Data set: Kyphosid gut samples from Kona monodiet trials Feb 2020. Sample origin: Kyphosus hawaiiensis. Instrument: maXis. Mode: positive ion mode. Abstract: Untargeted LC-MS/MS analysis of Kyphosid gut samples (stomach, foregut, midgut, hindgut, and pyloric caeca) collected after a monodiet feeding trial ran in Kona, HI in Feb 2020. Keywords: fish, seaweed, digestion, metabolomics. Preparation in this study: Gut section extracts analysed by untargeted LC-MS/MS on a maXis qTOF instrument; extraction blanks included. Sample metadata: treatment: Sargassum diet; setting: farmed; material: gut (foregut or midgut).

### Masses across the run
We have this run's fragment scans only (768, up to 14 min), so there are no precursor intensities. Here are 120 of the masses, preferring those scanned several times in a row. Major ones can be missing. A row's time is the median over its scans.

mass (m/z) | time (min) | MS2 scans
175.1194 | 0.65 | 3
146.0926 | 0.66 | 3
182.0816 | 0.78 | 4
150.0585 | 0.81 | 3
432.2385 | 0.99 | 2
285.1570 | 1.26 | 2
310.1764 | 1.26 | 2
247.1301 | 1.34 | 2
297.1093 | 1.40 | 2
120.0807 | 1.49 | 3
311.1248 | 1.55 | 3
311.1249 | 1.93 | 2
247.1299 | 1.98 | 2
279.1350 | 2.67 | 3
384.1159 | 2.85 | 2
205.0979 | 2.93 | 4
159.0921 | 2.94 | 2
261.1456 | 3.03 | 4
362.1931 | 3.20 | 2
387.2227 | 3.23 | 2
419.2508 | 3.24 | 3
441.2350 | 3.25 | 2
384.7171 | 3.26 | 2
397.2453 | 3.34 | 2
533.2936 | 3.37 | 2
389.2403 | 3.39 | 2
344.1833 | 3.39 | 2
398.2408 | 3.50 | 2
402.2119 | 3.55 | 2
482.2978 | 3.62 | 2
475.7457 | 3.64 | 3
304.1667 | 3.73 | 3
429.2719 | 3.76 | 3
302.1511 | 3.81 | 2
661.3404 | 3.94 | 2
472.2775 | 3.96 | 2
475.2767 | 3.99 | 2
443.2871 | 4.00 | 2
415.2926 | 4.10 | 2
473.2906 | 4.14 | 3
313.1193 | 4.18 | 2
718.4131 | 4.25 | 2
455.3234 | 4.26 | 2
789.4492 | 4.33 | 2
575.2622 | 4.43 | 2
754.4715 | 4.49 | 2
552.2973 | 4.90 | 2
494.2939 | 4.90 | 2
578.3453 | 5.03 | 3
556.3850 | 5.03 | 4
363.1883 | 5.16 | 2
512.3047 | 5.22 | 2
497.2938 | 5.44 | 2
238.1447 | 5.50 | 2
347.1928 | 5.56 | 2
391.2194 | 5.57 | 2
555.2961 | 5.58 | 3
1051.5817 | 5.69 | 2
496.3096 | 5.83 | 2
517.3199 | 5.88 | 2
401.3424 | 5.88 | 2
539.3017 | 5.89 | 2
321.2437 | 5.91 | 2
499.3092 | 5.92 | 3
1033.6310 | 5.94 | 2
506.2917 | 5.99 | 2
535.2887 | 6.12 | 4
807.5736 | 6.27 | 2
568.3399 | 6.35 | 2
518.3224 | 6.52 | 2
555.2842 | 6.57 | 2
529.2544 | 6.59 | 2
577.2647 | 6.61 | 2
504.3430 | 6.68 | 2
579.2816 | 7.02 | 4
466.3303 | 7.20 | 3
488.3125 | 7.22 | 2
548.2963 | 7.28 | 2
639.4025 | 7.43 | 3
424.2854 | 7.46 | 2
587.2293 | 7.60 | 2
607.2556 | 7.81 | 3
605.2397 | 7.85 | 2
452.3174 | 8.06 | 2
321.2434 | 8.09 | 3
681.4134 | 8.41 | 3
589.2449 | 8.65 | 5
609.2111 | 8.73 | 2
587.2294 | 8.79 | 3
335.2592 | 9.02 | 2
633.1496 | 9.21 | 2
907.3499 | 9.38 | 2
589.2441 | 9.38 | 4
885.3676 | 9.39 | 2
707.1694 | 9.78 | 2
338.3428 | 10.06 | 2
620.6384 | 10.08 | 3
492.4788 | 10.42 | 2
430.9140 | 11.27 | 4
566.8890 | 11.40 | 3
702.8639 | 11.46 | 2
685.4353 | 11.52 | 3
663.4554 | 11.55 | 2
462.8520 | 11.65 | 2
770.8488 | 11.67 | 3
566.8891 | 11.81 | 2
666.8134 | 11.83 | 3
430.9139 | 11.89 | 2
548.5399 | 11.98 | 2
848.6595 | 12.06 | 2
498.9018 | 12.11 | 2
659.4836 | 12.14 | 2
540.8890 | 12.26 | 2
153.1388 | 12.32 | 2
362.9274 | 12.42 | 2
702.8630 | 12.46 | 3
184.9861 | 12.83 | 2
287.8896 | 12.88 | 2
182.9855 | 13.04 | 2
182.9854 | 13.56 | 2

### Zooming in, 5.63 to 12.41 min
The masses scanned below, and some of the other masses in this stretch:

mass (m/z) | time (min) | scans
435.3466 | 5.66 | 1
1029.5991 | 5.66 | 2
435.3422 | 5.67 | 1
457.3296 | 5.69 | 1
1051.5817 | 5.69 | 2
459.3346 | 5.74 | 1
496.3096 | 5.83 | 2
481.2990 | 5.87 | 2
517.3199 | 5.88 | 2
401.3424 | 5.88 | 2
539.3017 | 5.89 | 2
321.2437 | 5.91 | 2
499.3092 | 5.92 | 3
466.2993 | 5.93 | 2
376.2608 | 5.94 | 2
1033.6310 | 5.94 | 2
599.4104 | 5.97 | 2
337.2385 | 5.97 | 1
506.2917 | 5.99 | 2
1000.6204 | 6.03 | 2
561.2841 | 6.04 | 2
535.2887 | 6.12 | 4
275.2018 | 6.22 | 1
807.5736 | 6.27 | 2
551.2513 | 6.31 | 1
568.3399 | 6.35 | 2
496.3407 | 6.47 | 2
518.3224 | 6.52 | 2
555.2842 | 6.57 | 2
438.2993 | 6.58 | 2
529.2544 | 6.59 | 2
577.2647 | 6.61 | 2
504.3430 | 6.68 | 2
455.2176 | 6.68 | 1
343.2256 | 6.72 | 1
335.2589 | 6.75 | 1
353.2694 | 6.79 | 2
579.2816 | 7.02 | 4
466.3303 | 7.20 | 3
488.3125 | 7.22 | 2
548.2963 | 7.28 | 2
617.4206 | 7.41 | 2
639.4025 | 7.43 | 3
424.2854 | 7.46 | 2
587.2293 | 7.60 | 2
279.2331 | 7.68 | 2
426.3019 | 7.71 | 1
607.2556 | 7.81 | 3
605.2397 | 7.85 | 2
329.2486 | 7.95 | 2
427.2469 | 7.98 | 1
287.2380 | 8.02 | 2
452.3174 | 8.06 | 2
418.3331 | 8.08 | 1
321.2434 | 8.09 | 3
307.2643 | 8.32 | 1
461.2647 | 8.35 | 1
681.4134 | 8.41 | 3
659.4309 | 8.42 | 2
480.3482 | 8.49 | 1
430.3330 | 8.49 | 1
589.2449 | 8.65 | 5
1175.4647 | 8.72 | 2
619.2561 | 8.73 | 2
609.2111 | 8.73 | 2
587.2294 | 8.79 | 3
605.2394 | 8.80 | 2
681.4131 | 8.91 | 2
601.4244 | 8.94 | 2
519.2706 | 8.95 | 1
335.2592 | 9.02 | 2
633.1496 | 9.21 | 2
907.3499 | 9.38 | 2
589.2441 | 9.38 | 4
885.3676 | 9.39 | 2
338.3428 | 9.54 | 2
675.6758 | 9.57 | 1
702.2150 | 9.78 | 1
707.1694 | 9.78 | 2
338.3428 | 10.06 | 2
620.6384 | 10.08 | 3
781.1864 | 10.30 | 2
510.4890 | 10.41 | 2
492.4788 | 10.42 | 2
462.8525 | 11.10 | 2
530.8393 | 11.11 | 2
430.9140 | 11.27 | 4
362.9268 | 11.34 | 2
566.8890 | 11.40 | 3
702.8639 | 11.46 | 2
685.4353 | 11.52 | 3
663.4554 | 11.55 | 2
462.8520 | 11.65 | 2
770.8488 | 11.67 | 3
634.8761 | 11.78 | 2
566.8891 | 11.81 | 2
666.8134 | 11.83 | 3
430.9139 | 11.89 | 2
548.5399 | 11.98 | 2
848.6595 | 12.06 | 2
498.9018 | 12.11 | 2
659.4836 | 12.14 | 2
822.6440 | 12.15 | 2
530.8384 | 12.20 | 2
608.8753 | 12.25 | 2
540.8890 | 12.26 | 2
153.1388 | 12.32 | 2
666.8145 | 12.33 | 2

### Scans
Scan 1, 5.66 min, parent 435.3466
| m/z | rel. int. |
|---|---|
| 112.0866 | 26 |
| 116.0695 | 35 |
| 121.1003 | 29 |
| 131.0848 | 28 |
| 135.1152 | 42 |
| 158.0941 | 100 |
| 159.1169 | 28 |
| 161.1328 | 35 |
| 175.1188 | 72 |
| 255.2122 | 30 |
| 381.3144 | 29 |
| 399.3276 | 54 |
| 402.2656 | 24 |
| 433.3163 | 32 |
Ion formula C27H47O4+; adduct and structure open.
Annotated peaks: m/z 399.3276 C27H43O2+; m/z 381.3144 C27H41O+; m/z 161.1328 C12H17+; m/z 159.1169 C12H15+; m/z 131.0848 C10H11+; m/z 121.1003 C9H13+

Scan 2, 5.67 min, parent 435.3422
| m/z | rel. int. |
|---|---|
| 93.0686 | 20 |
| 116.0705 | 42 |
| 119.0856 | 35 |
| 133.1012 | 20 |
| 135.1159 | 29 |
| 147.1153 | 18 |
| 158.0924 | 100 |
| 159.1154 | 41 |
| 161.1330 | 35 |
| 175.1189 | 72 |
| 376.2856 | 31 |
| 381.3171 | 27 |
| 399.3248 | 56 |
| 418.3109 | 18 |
Fragments with one fitting formula: 161.1330 C12H17+, 135.1159 C10H15+, 133.1012 C10H13+, 119.0856 C9H11+, 116.0705 C5H10NO2+. No formula scored well. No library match.

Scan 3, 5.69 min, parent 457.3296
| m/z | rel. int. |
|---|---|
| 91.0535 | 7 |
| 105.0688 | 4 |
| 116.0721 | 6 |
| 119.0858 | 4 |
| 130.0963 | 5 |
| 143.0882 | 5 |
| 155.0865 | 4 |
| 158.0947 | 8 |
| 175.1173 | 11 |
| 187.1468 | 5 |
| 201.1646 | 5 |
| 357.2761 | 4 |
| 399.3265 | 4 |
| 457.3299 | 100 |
Ion formula C27H46NaO4+; adduct and structure open. Another ion of the same compound would help confirm this.

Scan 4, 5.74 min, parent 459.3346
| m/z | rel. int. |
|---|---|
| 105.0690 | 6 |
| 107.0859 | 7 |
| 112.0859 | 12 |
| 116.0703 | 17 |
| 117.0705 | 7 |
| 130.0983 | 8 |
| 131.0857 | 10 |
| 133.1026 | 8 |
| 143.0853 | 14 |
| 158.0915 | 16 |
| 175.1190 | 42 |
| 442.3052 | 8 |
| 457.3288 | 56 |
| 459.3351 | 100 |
Ion formula C26H43N4O3+; adduct and structure open. Class: Carboxylic acids and derivatives.
Annotated peaks: m/z 442.3052 C26H40N3O3+; m/z 175.1190 C6H15N4O2+; m/z 158.0915 C6H12N3O2+; m/z 143.0853 C11H11+; m/z 131.0857 C10H11+; m/z 130.0983 C5H12N3O+; m/z 117.0705 C9H9+; m/z 116.0703 C5H10NO2+; m/z 112.0859 C5H10N3+; m/z 107.0859 C8H11+; m/z 105.0690 C8H9+

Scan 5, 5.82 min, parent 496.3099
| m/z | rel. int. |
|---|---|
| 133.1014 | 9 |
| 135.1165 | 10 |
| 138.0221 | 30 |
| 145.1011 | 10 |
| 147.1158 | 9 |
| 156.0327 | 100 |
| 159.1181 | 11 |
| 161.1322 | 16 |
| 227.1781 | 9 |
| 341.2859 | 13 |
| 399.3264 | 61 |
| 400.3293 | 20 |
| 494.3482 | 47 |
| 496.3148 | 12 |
[M+H-H2O]+ of C27H47NO6S; a weak lead is CC(CCC(=O)NC(CO)CS(=O)(=O)O)C1CCC2C3CCC4CC(O)CCC4(C)C3CCC12C or something close to it.
Possible structures for C27H47NO6S [M+H-H2O]+ (probability): 40% CC(CCC(=O)NC(CO)CS(=O)(=O)O)C1CCC2C3CCC4CC(O)CCC4(C)C3CCC12C; 6% CC(CCC(=O)NCC(O)CS(=O)(=O)O)C1CCC2C3CCC4CC(O)CCC4(C)C3CCC12C (in silico); 54% not listed
Annotated peaks: m/z 496.3148 C27H46NO5S+ precursor; m/z 399.3264 C27H43O2+; m/z 227.1781 C17H23+; m/z 161.1322 C12H17+; m/z 156.0327 C3H10NO4S+; m/z 145.1011 C11H13+; m/z 138.0221 C3H8NO3S+; m/z 135.1165 C10H15+; m/z 133.1014 C10H13+

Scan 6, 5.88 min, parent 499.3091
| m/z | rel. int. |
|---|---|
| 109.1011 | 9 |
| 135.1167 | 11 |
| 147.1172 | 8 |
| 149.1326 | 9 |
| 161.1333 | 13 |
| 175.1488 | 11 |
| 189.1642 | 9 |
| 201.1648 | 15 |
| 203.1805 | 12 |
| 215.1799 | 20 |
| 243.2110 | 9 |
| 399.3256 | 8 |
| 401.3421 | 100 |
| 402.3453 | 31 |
Ion formula C27H47O6S+; adduct and structure open. Class: Steroids and steroid derivatives.
Annotated peaks: m/z 401.3421 C27H45O2+; m/z 399.3256 C27H43O2+; m/z 243.2110 C18H27+; m/z 215.1799 C16H23+; m/z 203.1805 C15H23+; m/z 201.1648 C15H21+; m/z 189.1642 C14H21+; m/z 175.1488 C13H19+; m/z 161.1333 C12H17+; m/z 149.1326 C11H17+; m/z 147.1172 C11H15+; m/z 135.1167 C10H15+; m/z 109.1011 C8H13+

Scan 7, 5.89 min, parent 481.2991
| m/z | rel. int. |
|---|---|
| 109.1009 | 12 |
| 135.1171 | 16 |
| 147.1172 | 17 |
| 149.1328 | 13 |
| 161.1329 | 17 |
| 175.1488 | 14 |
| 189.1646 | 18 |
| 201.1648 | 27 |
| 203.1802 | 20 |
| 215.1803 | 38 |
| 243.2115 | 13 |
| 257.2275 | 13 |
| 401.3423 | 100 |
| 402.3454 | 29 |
Likely formula C27H48O7S ([M+H-2H2O]+, ion C27H45O5S+). Class: Steroids and steroid derivatives.
Annotated peaks: m/z 401.3423 C27H45O2+; m/z 257.2275 C19H29+; m/z 243.2115 C18H27+; m/z 215.1803 C16H23+; m/z 203.1802 C15H23+; m/z 201.1648 C15H21+; m/z 189.1646 C14H21+; m/z 175.1488 C13H19+; m/z 161.1329 C12H17+; m/z 149.1328 C11H17+; m/z 147.1172 C11H15+; m/z 135.1171 C10H15+; m/z 109.1009 C8H13+

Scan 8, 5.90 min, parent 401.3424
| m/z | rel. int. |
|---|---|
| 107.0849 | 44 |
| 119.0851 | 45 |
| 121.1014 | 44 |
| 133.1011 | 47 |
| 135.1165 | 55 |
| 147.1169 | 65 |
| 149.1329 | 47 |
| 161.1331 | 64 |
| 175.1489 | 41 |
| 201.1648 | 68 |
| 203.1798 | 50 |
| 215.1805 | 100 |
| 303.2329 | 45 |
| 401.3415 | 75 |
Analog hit: 26-Hydroxycholesterol | CC(CO)CCCC(C)C1CCC2C3CC=C4CC(O)CCC4(C)C3CCC12C | [M+H-H2O]+ | delta +15.9949 | +O. That gives C27H45O2+. Likely change: an extra oxygen (hydroxylated or oxidized form). The scaffold is a hypothesis.
Annotated peaks: m/z 401.3415 C27H45O2+ precursor; m/z 215.1805 C16H23+; m/z 203.1798 C15H23+; m/z 201.1648 C15H21+; m/z 175.1489 C13H19+; m/z 161.1331 C12H17+; m/z 149.1329 C11H17+; m/z 147.1169 C11H15+; m/z 135.1165 C10H15+; m/z 133.1011 C10H13+; m/z 121.1014 C9H13+; m/z 119.0851 C9H11+; m/z 107.0849 C8H11+

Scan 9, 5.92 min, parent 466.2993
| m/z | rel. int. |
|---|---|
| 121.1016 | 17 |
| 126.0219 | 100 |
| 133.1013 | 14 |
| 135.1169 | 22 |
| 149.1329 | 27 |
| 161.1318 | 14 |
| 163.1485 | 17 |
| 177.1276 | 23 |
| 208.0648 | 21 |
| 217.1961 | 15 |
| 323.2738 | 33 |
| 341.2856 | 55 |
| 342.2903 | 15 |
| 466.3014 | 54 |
Ion formula C26H44NO4S+; adduct and structure open.
Annotated peaks: m/z 466.3014 C26H44NO4S+ precursor; m/z 323.2738 C24H35+; m/z 217.1961 C16H25+; m/z 208.0648 C7H14NO4S+; m/z 177.1276 C12H17O+; m/z 163.1485 C12H19+; m/z 161.1318 C12H17+; m/z 149.1329 C11H17+; m/z 135.1169 C10H15+; m/z 133.1013 C10H13+; m/z 126.0219 C2H8NO3S+; m/z 121.1016 C9H13+

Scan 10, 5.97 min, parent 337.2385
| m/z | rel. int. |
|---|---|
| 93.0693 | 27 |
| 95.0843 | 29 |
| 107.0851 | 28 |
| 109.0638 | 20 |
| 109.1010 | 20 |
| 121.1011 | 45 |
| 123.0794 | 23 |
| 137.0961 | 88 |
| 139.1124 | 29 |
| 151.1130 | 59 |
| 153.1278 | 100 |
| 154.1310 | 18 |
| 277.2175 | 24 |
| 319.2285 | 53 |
Ion formula C20H33O4+; adduct and structure open.
Annotated peaks: m/z 319.2285 C20H31O3+; m/z 277.2175 C18H29O2+; m/z 153.1278 C10H17O+; m/z 139.1124 C9H15O+; m/z 137.0961 C9H13O+; m/z 121.1011 C9H13+; m/z 109.1010 C8H13+; m/z 109.0638 C7H9O+; m/z 107.0851 C8H11+; m/z 93.0693 C7H9+

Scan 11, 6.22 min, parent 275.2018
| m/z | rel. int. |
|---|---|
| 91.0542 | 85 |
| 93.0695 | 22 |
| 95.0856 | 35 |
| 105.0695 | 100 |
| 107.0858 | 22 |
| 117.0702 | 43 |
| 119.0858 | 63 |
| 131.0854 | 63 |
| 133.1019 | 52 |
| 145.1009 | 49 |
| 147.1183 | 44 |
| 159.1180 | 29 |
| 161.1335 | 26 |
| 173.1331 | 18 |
Ion formula C18H27O2+; adduct and structure open. Class: Fatty Acyls.
Annotated peaks: m/z 173.1331 C13H17+; m/z 145.1009 C11H13+; m/z 133.1019 C10H13+; m/z 131.0854 C10H11+; m/z 119.0858 C9H11+; m/z 117.0702 C9H9+; m/z 107.0858 C8H11+; m/z 105.0695 C8H9+; m/z 95.0856 C7H11+; m/z 93.0695 C7H9+; m/z 91.0542 C7H7+

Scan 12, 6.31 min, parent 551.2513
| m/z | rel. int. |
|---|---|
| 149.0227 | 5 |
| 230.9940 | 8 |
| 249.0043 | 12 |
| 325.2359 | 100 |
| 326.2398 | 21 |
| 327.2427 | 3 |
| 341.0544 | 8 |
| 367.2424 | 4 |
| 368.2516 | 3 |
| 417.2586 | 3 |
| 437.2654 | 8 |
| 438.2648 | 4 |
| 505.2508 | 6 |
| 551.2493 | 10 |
Likely the lipid SQMG 14:0 (C23H44O11S, [M+Na]+).
Annotated peaks: m/z 551.2493 C23H44NaO11S+ precursor; m/z 341.0544 C11H17O10S+; m/z 230.9940 C6H8NaO6S+; m/z 149.0227 C8H5O3+

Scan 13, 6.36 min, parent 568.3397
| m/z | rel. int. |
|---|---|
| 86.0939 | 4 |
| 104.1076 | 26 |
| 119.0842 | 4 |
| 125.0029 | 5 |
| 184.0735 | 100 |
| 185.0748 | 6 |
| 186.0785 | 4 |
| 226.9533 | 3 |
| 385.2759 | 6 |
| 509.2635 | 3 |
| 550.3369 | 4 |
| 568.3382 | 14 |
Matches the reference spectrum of LPC 22:6: C30H50NO7P, ion [M+H]+.
Annotated peaks: m/z 568.3382 C30H51NO7P+ precursor; m/z 184.0735 C5H15NO4P+; m/z 104.1076 C5H14NO+

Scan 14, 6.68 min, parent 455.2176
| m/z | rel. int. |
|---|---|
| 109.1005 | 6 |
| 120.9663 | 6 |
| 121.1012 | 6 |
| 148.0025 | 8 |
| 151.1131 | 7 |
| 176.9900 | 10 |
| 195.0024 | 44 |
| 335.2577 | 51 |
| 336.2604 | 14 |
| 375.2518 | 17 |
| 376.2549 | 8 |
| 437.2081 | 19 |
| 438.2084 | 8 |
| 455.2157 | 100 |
Likely formula C21H37O7P ([M+Na]+, ion C21H37NaO7P+). Class: Glycerophospholipids.
Annotated peaks: m/z 455.2157 C21H37NaO7P+ precursor; m/z 437.2081 C21H35NaO6P+; m/z 375.2518 C21H36NaO4+; m/z 335.2577 C19H36NaO3+; m/z 195.0024 C3H9NaO6P+; m/z 121.1012 C9H13+; m/z 109.1005 C8H13+

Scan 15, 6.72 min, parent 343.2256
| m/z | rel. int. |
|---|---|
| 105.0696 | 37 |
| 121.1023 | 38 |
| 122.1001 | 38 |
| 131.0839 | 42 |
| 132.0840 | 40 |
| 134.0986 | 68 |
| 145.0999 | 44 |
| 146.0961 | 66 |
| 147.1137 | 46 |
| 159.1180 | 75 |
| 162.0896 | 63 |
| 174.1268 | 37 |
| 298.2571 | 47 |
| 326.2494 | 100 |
Ion formula C20H32NaO3+; adduct and structure open. Another ion of the same compound would help confirm this.

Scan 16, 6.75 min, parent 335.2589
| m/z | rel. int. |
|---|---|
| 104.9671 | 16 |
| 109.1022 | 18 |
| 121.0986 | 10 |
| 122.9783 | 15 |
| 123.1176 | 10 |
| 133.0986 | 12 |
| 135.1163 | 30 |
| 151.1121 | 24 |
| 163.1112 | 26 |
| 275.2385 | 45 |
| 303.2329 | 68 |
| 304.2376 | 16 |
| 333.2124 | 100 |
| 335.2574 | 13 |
Likely formula C21H34O3 ([M+H]+, ion C21H35O3+).
Possible structures for C21H34O3 [M+H]+ (probability): 23% C=C1CCC2C(CCC3C(C)(C(=O)OC)CCCC23C)C1CCO; 5% COC1(OC)CCC2(C)C(CCC3C4CCC(=O)C4(C)CCC32)C1; 4% C=C1CCC2C(C)(C(=O)OC)CCCC2(C)C1CCC(C)CC=O; 68% not listed
Annotated peaks: m/z 335.2574 C21H35O3+ precursor; m/z 303.2329 C20H31O2+; m/z 275.2385 C19H31O+; m/z 163.1112 C11H15O+; m/z 151.1121 C10H15O+; m/z 135.1163 C10H15+; m/z 123.1176 C9H15+

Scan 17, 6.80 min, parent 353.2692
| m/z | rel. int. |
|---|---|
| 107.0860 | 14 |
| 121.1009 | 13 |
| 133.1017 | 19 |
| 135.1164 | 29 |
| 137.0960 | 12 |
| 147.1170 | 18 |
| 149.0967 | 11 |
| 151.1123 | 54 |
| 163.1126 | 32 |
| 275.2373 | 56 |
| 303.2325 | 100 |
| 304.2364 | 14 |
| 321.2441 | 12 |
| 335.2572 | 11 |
Likely formula C21H36O4 ([M+H]+, ion C21H37O4+).
Annotated peaks: m/z 335.2572 C21H35O3+; m/z 321.2441 C20H33O3+; m/z 303.2325 C20H31O2+; m/z 275.2373 C19H31O+; m/z 163.1126 C11H15O+; m/z 151.1123 C10H15O+; m/z 149.0967 C10H13O+; m/z 147.1170 C11H15+; m/z 137.0960 C9H13O+; m/z 135.1164 C10H15+; m/z 133.1017 C10H13+; m/z 121.1009 C9H13+; m/z 107.0860 C8H11+

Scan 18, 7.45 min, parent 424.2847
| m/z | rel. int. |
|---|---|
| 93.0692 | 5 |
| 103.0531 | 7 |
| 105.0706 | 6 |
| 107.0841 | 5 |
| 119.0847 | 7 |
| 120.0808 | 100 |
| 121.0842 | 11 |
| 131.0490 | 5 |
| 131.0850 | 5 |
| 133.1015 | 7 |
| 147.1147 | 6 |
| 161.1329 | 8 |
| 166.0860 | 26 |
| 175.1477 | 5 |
Likely formula C27H37NO3 ([M+H]+, ion C27H38NO3+).
Annotated peaks: m/z 175.1477 C13H19+; m/z 166.0860 C9H12NO2+; m/z 161.1329 C12H17+; m/z 133.1015 C10H13+; m/z 131.0850 C10H11+; m/z 131.0490 C9H7O+; m/z 120.0808 C8H10N+; m/z 119.0847 C9H11+; m/z 105.0706 C8H9+; m/z 93.0692 C7H9+

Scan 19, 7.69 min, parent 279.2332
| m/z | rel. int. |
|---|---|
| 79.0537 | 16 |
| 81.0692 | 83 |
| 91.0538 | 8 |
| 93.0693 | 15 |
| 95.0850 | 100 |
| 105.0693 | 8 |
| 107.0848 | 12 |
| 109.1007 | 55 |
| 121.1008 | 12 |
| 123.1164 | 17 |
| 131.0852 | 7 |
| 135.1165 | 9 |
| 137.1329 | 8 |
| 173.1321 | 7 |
C18H30O2, seen as [M+H]+: FA 18:3.
Annotated peaks: m/z 137.1329 C10H17+; m/z 135.1165 C10H15+; m/z 131.0852 C10H11+; m/z 123.1164 C9H15+; m/z 121.1008 C9H13+; m/z 109.1007 C8H13+; m/z 107.0848 C8H11+; m/z 105.0693 C8H9+; m/z 95.0850 C7H11+; m/z 93.0693 C7H9+; m/z 91.0538 C7H7+; m/z 81.0692 C6H9+; m/z 79.0537 C6H7+

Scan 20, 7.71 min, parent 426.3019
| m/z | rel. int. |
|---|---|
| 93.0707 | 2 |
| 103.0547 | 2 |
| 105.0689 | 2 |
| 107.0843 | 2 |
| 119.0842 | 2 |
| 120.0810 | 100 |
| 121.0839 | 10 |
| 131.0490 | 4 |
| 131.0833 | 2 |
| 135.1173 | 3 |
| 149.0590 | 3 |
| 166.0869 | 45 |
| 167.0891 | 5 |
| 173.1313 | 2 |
Likely formula C27H39NO3 ([M+H]+, ion C27H40NO3+).
Annotated peaks: m/z 166.0869 C9H12NO2+; m/z 120.0810 C8H10N+

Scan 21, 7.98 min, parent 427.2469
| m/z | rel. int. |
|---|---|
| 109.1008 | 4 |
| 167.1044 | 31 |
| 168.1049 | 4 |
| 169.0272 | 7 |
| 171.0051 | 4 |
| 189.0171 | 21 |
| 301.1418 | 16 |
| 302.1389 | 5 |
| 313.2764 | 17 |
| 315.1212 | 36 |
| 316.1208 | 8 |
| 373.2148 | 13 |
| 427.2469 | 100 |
Likely formula C24H36O5 ([M+Na]+, ion C24H36NaO5+).
Possible structures for C24H36O5 [M+Na]+ (probability): 8% CCCCC(CC)COC(=O)c1ccccc1C(=O)OCC(CC)CCC(C)=O (in silico); 5% 2-O-octanoyl 1-O-octyl benzene-1,2-dicarboxylate, CCCCCCCCOC(=O)c1ccccc1C(=O)OC(=O)CCCCCCC; 87% not listed
Annotated peaks: m/z 427.2469 C24H36NaO5+ precursor; m/z 315.1212 C16H20NaO5+; m/z 167.1044 C8H16NaO2+; m/z 109.1008 C8H13+

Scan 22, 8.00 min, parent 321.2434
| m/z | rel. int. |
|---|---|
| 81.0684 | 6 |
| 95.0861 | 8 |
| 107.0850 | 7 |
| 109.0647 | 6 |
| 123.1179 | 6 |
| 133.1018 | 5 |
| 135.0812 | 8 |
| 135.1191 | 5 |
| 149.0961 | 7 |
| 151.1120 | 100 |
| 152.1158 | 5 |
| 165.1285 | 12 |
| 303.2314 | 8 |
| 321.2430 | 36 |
Likely formula C20H32O3 ([M+H]+, ion C20H33O3+).
Possible structures for C20H32O3 [M+H]+ (probability): 33% 11-(3,4-dimethyl-5-propylfuran-2-yl)undec-10-enoic acid, CCCc1oc(C=CCCCCCCCCC(=O)O)c(C)c1C; 67% not listed
Annotated peaks: m/z 321.2430 C20H33O3+ precursor; m/z 303.2314 C20H31O2+; m/z 151.1120 C10H15O+; m/z 149.0961 C10H13O+; m/z 135.0812 C9H11O+; m/z 133.1018 C10H13+; m/z 109.0647 C7H9O+; m/z 107.0850 C8H11+; m/z 95.0861 C7H11+

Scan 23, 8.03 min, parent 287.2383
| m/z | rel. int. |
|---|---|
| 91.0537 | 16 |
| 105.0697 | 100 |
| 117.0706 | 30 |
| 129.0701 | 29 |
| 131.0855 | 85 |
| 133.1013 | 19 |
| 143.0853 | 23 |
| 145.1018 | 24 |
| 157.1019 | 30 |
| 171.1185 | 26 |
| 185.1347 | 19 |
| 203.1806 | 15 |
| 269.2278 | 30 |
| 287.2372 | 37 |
Ion formula C20H31O+; adduct and structure open.
Annotated peaks: m/z 287.2372 C20H31O+ precursor; m/z 269.2278 C20H29+; m/z 203.1806 C15H23+; m/z 157.1019 C12H13+; m/z 145.1018 C11H13+; m/z 143.0853 C11H11+; m/z 133.1013 C10H13+; m/z 131.0855 C10H11+; m/z 129.0701 C10H9+; m/z 117.0706 C9H9+; m/z 105.0697 C8H9+; m/z 91.0537 C7H7+

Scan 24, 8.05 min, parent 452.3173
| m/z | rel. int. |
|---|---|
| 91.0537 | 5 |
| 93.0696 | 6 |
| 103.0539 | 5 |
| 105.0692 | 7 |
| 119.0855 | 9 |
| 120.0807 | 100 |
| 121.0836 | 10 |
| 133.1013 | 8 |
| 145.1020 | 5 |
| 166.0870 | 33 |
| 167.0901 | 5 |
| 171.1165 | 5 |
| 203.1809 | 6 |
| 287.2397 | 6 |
Lipid FA 20:4 amide of phenylalanine (C29H41NO3, [M+H]+), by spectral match.
Annotated peaks: m/z 171.1165 C13H15+; m/z 166.0870 C9H12NO2+; m/z 145.1020 C11H13+; m/z 133.1013 C10H13+; m/z 120.0807 C8H10N+; m/z 119.0855 C9H11+; m/z 105.0692 C8H9+; m/z 103.0539 C8H7+; m/z 93.0696 C7H9+; m/z 91.0537 C7H7+

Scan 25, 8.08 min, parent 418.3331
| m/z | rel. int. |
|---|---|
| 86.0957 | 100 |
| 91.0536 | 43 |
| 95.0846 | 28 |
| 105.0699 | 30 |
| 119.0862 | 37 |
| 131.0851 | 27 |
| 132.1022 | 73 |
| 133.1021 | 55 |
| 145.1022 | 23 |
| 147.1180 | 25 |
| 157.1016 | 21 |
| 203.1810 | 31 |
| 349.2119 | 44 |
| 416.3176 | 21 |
Likely formula C26H43NO3 ([M+H]+, ion C26H44NO3+).
Annotated peaks: m/z 157.1016 C12H13+; m/z 133.1021 C10H13+; m/z 132.1022 C6H14NO2+; m/z 131.0851 C10H11+; m/z 119.0862 C9H11+; m/z 105.0699 C8H9+; m/z 95.0846 C7H11+; m/z 91.0536 C7H7+; m/z 86.0957 C5H12N+

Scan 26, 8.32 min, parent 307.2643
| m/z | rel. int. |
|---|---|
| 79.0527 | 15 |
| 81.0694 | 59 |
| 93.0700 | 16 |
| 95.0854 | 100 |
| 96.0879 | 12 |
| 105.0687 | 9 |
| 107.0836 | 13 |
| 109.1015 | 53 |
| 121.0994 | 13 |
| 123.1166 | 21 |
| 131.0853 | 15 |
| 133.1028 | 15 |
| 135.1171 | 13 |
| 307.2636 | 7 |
Ion formula C20H35O2+; adduct and structure open.
Annotated peaks: m/z 307.2636 C20H35O2+ precursor; m/z 135.1171 C10H15+; m/z 131.0853 C10H11+; m/z 123.1166 C9H15+; m/z 109.1015 C8H13+; m/z 95.0854 C7H11+; m/z 93.0700 C7H9+; m/z 81.0694 C6H9+

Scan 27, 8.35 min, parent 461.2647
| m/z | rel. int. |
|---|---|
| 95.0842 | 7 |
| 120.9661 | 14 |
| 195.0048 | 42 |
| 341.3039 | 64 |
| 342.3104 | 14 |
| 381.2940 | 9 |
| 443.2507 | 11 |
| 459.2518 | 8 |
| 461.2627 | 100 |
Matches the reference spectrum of LPA 18:0: C21H43O7P, ion [M+Na]+.
Annotated peaks: m/z 461.2627 C21H43NaO7P+ precursor; m/z 443.2507 C21H41NaO6P+

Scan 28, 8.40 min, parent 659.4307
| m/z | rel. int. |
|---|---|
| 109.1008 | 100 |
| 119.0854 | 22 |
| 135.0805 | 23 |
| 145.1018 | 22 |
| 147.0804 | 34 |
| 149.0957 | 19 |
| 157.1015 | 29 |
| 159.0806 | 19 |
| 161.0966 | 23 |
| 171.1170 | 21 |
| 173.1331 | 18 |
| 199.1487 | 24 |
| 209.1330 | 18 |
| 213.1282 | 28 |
[M+H]+ of Fucoxanthin (C42H58O6); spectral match. CC(=O)OC1CC(C)(C)C(=C=CC(C)=CC=CC(C)=CC=CC=C(C)C=CC=C(C)C(=O)CC23OC2(C)CC(O)CC3(C)C)C(C)(O)C1.
Annotated peaks: m/z 213.1282 C15H17O+; m/z 209.1330 C16H17+; m/z 199.1487 C15H19+; m/z 173.1331 C13H17+; m/z 171.1170 C13H15+; m/z 161.0966 C11H13O+; m/z 159.0806 C11H11O+; m/z 157.1015 C12H13+; m/z 149.0957 C10H13O+; m/z 147.0804 C10H11O+; m/z 145.1018 C11H13+; m/z 135.0805 C9H11O+; m/z 119.0854 C9H11+; m/z 109.1008 C8H13+

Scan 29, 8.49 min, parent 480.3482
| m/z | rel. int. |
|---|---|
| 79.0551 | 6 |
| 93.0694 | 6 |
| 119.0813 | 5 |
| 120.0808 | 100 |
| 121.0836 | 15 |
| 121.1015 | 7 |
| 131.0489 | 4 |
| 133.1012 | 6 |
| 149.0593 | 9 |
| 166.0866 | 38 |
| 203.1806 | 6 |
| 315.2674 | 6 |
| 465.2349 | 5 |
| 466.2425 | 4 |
Likely formula C31H45NO3 ([M+H]+, ion C31H46NO3+). Class: Carboxylic acids and derivatives.
Annotated peaks: m/z 315.2674 C22H35O+; m/z 203.1806 C15H23+; m/z 166.0866 C9H12NO2+; m/z 149.0593 C9H9O2+; m/z 133.1012 C10H13+; m/z 131.0489 C9H7O+; m/z 121.1015 C9H13+; m/z 120.0808 C8H10N+; m/z 93.0694 C7H9+; m/z 79.0551 C6H7+

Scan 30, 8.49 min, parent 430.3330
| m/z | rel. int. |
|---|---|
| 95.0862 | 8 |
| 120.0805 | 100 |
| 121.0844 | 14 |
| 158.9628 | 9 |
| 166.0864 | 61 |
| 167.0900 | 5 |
Likely formula C27H43NO3 ([M+H]+, ion C27H44NO3+).
Annotated peaks: m/z 166.0864 C9H12NO2+; m/z 120.0805 C8H10N+; m/z 95.0862 C7H11+

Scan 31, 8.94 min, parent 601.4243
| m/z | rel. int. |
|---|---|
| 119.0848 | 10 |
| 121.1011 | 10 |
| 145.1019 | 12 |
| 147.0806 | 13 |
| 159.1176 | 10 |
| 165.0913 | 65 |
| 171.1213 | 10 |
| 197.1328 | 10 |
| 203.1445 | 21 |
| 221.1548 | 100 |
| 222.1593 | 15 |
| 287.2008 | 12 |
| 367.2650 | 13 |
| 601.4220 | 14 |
Ion formula C40H57O4+; adduct and structure open.
Annotated peaks: m/z 601.4220 C40H57O4+ precursor; m/z 367.2650 C25H35O2+; m/z 287.2008 C19H27O2+; m/z 221.1548 C14H21O2+; m/z 197.1328 C15H17+; m/z 165.0913 C10H13O2+; m/z 159.1176 C12H15+; m/z 147.0806 C10H11O+; m/z 145.1019 C11H13+; m/z 121.1011 C9H13+; m/z 119.0848 C9H11+

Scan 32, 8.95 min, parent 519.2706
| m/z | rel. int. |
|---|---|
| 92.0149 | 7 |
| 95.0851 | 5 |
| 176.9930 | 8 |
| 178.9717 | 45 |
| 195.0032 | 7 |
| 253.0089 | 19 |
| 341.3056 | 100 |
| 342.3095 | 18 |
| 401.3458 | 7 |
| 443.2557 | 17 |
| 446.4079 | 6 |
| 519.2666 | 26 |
Likely formula C23H45O9P ([M+Na]+, ion C23H45NaO9P+).
Possible structures for C23H45O9P [M+Na]+ (probability): 19% CCCCCCCCCCCCCCCCCC(=O)OCC(O)COP(=O)(O)OCC(=O)O (in silico); 81% not listed
Annotated peaks: m/z 519.2666 C23H45NaO9P+ precursor; m/z 341.3056 C21H41O3+; m/z 253.0089 C5H11NaO8P+; m/z 195.0032 C3H9NaO6P+; m/z 178.9717 C2H5NaO6P+; m/z 176.9930 C3H7NaO5P+; m/z 95.0851 C7H11+

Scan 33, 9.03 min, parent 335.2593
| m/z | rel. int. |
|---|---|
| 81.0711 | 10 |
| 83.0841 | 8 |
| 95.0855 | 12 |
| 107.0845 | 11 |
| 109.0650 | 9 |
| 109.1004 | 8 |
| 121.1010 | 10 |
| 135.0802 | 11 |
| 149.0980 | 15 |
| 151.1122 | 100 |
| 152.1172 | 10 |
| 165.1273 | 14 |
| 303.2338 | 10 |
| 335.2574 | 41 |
Likely formula C21H34O3 ([M+H]+, ion C21H35O3+).
Possible structures for C21H34O3 [M+H]+ (probability): 16% CCCc1oc(C=CCCCCCCCCC(=O)OC)c(C)c1C (in silico); 3% COC(=O)CC(C)CCC1(C)C2=C(CCC1C)C(C)(C)C(=O)CC2; 81% not listed
Annotated peaks: m/z 335.2574 C21H35O3+ precursor; m/z 165.1273 C11H17O+; m/z 151.1122 C10H15O+; m/z 135.0802 C9H11O+; m/z 121.1010 C9H13+; m/z 109.1004 C8H13+; m/z 109.0650 C7H9O+; m/z 95.0855 C7H11+

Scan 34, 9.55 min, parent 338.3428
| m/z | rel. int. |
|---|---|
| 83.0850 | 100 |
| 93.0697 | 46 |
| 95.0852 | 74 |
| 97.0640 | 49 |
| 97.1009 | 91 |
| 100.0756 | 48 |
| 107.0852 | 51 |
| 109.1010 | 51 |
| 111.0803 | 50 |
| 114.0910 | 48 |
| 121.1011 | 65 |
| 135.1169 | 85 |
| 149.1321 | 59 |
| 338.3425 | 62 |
Ion formula C22H44NO+; adduct and structure open.
Annotated peaks: m/z 338.3425 C22H44NO+ precursor; m/z 149.1321 C11H17+; m/z 135.1169 C10H15+; m/z 121.1011 C9H13+; m/z 114.0910 C6H12NO+; m/z 111.0803 C7H11O+; m/z 109.1010 C8H13+; m/z 107.0852 C8H11+; m/z 100.0756 C5H10NO+; m/z 97.1009 C7H13+; m/z 97.0640 C6H9O+; m/z 95.0852 C7H11+; m/z 93.0697 C7H9+; m/z 83.0850 C6H11+

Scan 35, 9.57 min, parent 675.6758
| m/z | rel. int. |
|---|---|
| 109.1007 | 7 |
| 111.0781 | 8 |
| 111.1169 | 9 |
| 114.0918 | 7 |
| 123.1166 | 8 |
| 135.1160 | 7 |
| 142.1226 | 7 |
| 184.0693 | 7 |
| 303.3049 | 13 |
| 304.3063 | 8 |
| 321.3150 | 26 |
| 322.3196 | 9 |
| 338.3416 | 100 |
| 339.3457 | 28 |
Ion formula C44H87N2O2+; adduct and structure open. Class: Fatty Acyls.
Annotated peaks: m/z 338.3416 C22H44NO+; m/z 321.3150 C22H41O+; m/z 303.3049 C22H39+; m/z 142.1226 C8H16NO+; m/z 135.1160 C10H15+; m/z 123.1166 C9H15+; m/z 114.0918 C6H12NO+; m/z 111.1169 C8H15+; m/z 109.1007 C8H13+

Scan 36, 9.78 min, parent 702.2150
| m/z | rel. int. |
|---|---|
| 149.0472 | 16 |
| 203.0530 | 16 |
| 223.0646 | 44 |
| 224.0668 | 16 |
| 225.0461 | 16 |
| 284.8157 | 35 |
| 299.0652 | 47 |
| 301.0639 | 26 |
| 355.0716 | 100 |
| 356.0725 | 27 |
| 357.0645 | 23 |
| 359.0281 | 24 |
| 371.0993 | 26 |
Likely siloxane background ion.

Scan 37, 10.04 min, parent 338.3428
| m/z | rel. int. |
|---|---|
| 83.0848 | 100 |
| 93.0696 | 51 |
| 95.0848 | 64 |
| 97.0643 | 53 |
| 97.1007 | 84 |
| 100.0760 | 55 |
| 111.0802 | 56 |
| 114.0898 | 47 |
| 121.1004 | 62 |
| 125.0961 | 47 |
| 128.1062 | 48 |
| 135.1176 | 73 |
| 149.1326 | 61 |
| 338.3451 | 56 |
Level 3: C22H43NO | [M+H]+ | FA 22:1 amide or isomer.
Annotated peaks: m/z 338.3451 C22H44NO+ precursor; m/z 149.1326 C11H17+; m/z 135.1176 C10H15+; m/z 128.1062 C7H14NO+; m/z 125.0961 C8H13O+; m/z 121.1004 C9H13+; m/z 111.0802 C7H11O+; m/z 100.0760 C5H10NO+; m/z 97.1007 C7H13+; m/z 97.0643 C6H9O+; m/z 95.0848 C7H11+; m/z 93.0696 C7H9+; m/z 83.0848 C6H11+

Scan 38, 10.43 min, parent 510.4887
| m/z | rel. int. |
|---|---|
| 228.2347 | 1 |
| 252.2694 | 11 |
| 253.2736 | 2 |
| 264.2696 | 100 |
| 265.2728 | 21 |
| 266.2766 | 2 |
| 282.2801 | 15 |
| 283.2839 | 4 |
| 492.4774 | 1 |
Cer 18:1;O2/14:0, C32H63NO3, [M+H]+; ceramide by its class-specific fragments.
Annotated peaks: m/z 282.2801 C18H36NO+; m/z 264.2696 C18H34N+; m/z 252.2694 C17H34N+

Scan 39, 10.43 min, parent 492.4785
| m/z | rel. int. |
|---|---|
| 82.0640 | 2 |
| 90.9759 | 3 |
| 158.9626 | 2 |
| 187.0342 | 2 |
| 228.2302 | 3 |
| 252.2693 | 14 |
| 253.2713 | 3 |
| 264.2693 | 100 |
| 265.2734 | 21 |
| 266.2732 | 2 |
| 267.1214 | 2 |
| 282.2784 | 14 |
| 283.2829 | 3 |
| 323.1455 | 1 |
[M+H-H2O]+ of Cer 18:1;O2/14:0, C32H63NO3 (rule-based lipid annotation).
Annotated peaks: m/z 282.2784 C18H36NO+; m/z 264.2693 C18H34N+; m/z 252.2693 C17H34N+

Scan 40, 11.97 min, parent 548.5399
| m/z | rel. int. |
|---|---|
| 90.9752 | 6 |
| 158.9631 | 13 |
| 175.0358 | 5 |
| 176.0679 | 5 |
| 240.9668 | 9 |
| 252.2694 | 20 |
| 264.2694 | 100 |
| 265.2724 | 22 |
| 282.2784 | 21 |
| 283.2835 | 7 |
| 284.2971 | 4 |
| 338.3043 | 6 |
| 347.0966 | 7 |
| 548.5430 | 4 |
ceramide; Cer 18:1;O2/18:0; C36H71NO3; [M+H-H2O]+.
Annotated peaks: m/z 548.5430 C36H70NO2+ precursor; m/z 338.3043 C21H40NO2+; m/z 282.2784 C18H36NO+; m/z 264.2694 C18H34N+; m/z 252.2694 C17H34N+

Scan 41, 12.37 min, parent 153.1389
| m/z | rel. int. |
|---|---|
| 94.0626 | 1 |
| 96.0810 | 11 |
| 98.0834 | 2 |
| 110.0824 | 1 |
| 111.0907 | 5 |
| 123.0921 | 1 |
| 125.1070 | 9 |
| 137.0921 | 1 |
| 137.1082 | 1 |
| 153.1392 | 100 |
Ion formula C9H17N2+; adduct and structure open. Class: Azepanes.
Annotated peaks: m/z 153.1392 C9H17N2+ precursor; m/z 137.1082 C8H13N2+; m/z 125.1070 C7H13N2+; m/z 123.0921 C7H11N2+; m/z 111.0907 C6H11N2+; m/z 96.0810 C6H10N+

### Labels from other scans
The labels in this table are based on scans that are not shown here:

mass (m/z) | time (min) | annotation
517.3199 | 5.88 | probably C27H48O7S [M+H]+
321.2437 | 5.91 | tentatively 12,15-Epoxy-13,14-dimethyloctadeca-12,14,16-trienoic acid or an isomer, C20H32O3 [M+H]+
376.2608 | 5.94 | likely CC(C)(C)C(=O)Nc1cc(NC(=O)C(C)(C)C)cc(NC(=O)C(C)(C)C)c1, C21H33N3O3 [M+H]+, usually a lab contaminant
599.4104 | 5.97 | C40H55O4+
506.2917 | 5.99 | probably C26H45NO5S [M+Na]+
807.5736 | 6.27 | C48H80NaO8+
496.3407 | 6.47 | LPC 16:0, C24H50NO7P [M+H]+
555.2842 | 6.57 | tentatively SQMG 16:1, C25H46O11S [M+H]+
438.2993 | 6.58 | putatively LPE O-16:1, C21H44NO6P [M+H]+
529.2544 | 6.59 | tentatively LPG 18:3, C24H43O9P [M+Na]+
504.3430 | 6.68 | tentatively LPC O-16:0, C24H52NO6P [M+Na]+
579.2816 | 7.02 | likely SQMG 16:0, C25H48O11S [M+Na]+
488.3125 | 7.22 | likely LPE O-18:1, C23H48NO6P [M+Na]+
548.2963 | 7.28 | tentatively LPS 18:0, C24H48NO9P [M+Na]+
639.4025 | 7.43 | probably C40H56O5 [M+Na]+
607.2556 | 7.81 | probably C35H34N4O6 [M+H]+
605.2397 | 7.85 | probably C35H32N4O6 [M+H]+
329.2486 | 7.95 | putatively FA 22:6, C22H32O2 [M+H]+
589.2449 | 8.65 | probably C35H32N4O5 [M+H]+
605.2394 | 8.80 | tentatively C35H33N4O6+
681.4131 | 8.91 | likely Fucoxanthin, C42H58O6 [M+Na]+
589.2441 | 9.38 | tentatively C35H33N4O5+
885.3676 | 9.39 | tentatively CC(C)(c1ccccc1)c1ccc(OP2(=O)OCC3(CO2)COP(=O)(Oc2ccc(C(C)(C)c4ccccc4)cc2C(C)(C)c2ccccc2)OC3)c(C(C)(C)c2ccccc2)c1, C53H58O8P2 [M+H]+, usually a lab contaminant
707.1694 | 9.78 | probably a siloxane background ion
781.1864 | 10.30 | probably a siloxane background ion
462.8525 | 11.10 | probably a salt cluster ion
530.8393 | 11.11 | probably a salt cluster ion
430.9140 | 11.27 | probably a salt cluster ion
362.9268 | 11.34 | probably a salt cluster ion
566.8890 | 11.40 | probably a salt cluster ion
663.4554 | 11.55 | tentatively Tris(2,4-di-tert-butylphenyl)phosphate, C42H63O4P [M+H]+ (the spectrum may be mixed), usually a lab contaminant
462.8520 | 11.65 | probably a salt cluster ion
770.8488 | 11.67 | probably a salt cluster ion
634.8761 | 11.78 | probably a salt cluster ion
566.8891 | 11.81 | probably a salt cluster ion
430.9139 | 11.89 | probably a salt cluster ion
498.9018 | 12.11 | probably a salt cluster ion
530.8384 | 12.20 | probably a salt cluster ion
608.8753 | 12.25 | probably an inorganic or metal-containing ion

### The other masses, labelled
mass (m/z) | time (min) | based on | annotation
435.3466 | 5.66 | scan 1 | C27H47O4+
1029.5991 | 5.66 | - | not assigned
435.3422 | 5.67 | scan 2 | not assigned
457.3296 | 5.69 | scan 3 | probably C27H46NaO4+
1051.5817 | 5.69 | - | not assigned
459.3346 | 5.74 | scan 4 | C26H43N4O3+
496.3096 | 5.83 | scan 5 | tentatively CC(CCC(=O)NC(CO)CS(=O)(=O)O)C1CCC2C3CCC4CC(O)CCC4(C)C3CCC12C or an isomer, C27H47NO6S [M+H-H2O]+
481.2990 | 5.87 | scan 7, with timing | probably [M+H-2H2O]+ of the molecule that gives 517.3199 (C27H48O7S)
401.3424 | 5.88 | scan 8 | C27H45O2+
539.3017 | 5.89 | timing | probably [M+Na]+ of the molecule that gives 517.3199 (C27H48O7S)
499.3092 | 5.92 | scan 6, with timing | probably [M+H-H2O]+ of the molecule that gives 517.3199 (C27H48O7S)
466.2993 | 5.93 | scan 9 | C26H44NO4S+
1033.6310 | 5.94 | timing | probably [2M+H]+ of the molecule that gives 517.3199 (C27H48O7S)
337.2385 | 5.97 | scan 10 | C20H33O4+
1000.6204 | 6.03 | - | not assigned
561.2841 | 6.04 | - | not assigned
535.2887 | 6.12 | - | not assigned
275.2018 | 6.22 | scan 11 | C18H27O2+
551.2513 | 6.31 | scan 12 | likely SQMG 14:0, C23H44O11S [M+Na]+
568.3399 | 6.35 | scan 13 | putatively LPC 22:6, C30H50NO7P [M+H]+
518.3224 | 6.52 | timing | probably [M+Na]+ of the molecule that gives 496.3407 (LPC 16:0)
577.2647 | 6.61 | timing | probably [M+Na]+ of the molecule that gives 555.2842 (tentatively SQMG 16:1)
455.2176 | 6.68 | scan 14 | probably C21H37O7P [M+Na]+
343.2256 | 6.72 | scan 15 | probably C20H32NaO3+
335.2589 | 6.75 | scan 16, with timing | probably [M+H-H2O]+ of the molecule that gives 353.2694 (C21H36O4)
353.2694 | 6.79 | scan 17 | probably C21H36O4 [M+H]+
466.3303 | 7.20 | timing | probably [M+H]+ of the molecule that gives 488.3125 (likely LPE O-18:1)
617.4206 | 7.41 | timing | probably [M+H]+ of the molecule that gives 639.4025 (C40H56O5)
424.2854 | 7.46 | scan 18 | probably C27H37NO3 [M+H]+
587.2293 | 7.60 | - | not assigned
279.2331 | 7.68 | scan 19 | putatively FA 18:3, C18H30O2 [M+H]+
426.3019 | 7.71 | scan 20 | probably C27H39NO3 [M+H]+
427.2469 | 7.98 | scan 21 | probably C24H36O5 [M+Na]+
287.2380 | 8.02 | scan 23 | C20H31O+
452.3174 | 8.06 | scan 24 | putatively FA 20:4 amide of phenylalanine, C29H41NO3 [M+H]+
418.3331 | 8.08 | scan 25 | probably C26H43NO3 [M+H]+
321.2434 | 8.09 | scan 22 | probably C20H32O3 [M+H]+
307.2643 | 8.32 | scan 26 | C20H35O2+
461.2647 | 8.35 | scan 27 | putatively LPA 18:0, C21H43O7P [M+Na]+
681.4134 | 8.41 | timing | probably [M+Na]+ of the molecule that gives 659.4309 (putatively Fucoxanthin)
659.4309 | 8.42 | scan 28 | putatively Fucoxanthin, C42H58O6 [M+H]+
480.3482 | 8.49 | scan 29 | probably C31H45NO3 [M+H]+
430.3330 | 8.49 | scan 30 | probably C27H43NO3 [M+H]+
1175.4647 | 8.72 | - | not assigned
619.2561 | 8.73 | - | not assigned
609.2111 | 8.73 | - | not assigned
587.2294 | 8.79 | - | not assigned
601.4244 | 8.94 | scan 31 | C40H57O4+
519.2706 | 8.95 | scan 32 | probably C23H45O9P [M+Na]+
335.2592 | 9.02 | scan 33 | probably C21H34O3 [M+H]+
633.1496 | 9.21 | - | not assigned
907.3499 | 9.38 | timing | probably [M+Na]+ of the molecule that gives 885.3676 (C53H58O8P2), usually a lab contaminant
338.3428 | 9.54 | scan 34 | C22H44NO+
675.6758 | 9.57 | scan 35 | C44H87N2O2+
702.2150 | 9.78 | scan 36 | probably a siloxane background ion
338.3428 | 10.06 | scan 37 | tentatively FA 22:1 amide or an isomer, C22H43NO [M+H]+, usually a lab contaminant
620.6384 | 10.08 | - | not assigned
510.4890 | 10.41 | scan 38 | Cer 18:1;O2/14:0, C32H63NO3 [M+H]+
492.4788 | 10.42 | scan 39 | Cer 18:1;O2/14:0, C32H63NO3 [M+H-H2O]+
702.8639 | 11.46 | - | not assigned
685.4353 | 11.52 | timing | probably [M+Na]+ of the molecule that gives 663.4554 (tentatively Tris(2,4-di-tert-butylphenyl)phosphate), usually a lab contaminant
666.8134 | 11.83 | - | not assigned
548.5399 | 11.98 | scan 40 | Cer 18:1;O2/18:0, C36H71NO3 [M+H-H2O]+
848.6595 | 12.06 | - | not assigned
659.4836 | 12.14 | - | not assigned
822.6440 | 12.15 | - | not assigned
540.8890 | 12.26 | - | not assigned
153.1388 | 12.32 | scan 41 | C9H17N2+
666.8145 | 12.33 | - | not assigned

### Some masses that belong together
- At 5.88 min, 5 masses probably come from one molecule, C27H48O7S: 517.3199 [M+H]+, 539.3017 [M+Na]+, 499.3092 [M+H-H2O]+, 481.2990 [M+H-2H2O]+ and 1033.6310 [2M+H]+.
- At 6.47 min, 2 masses probably come from one molecule, LPC 16:0 (C24H50NO7P): 496.3407 [M+H]+ and 518.3224 [M+Na]+.
- At 6.57 min, 2 masses probably come from one molecule, tentatively SQMG 16:1 (C25H46O11S): 555.2842 [M+H]+ and 577.2647 [M+Na]+.
- At 6.79 min, 2 masses probably come from one molecule, C21H36O4: 353.2694 [M+H]+ and 335.2589 [M+H-H2O]+.
- At 7.22 min, 2 masses probably come from one molecule, likely LPE O-18:1 (C23H48NO6P): 488.3125 [M+Na]+ and 466.3303 [M+H]+.
- At 7.43 min, 2 masses probably come from one molecule, C40H56O5: 639.4025 [M+Na]+ and 617.4206 [M+H]+.
- At 8.42 min, 2 masses probably come from one molecule, putatively Fucoxanthin (C42H58O6): 659.4309 [M+H]+ and 681.4134 [M+Na]+.
- At 9.39 min, 2 masses probably come from one molecule, tentatively CC(C)(c1ccccc1)c1ccc(OP2(=O)OCC3(CO2)COP(=O)(Oc2ccc(C(C)(C)c4ccccc4)cc2C(C)(C)c2ccccc2)OC3)c(C(C)(C)c2ccccc2)c1 (C53H58O8P2), usually a lab contaminant: 885.3676 [M+H]+ and 907.3499 [M+Na]+.
- At 11.55 min, 2 masses probably come from one molecule, tentatively Tris(2,4-di-tert-butylphenyl)phosphate (C42H63O4P), usually a lab contaminant: 663.4554 [M+H]+ and 685.4353 [M+Na]+.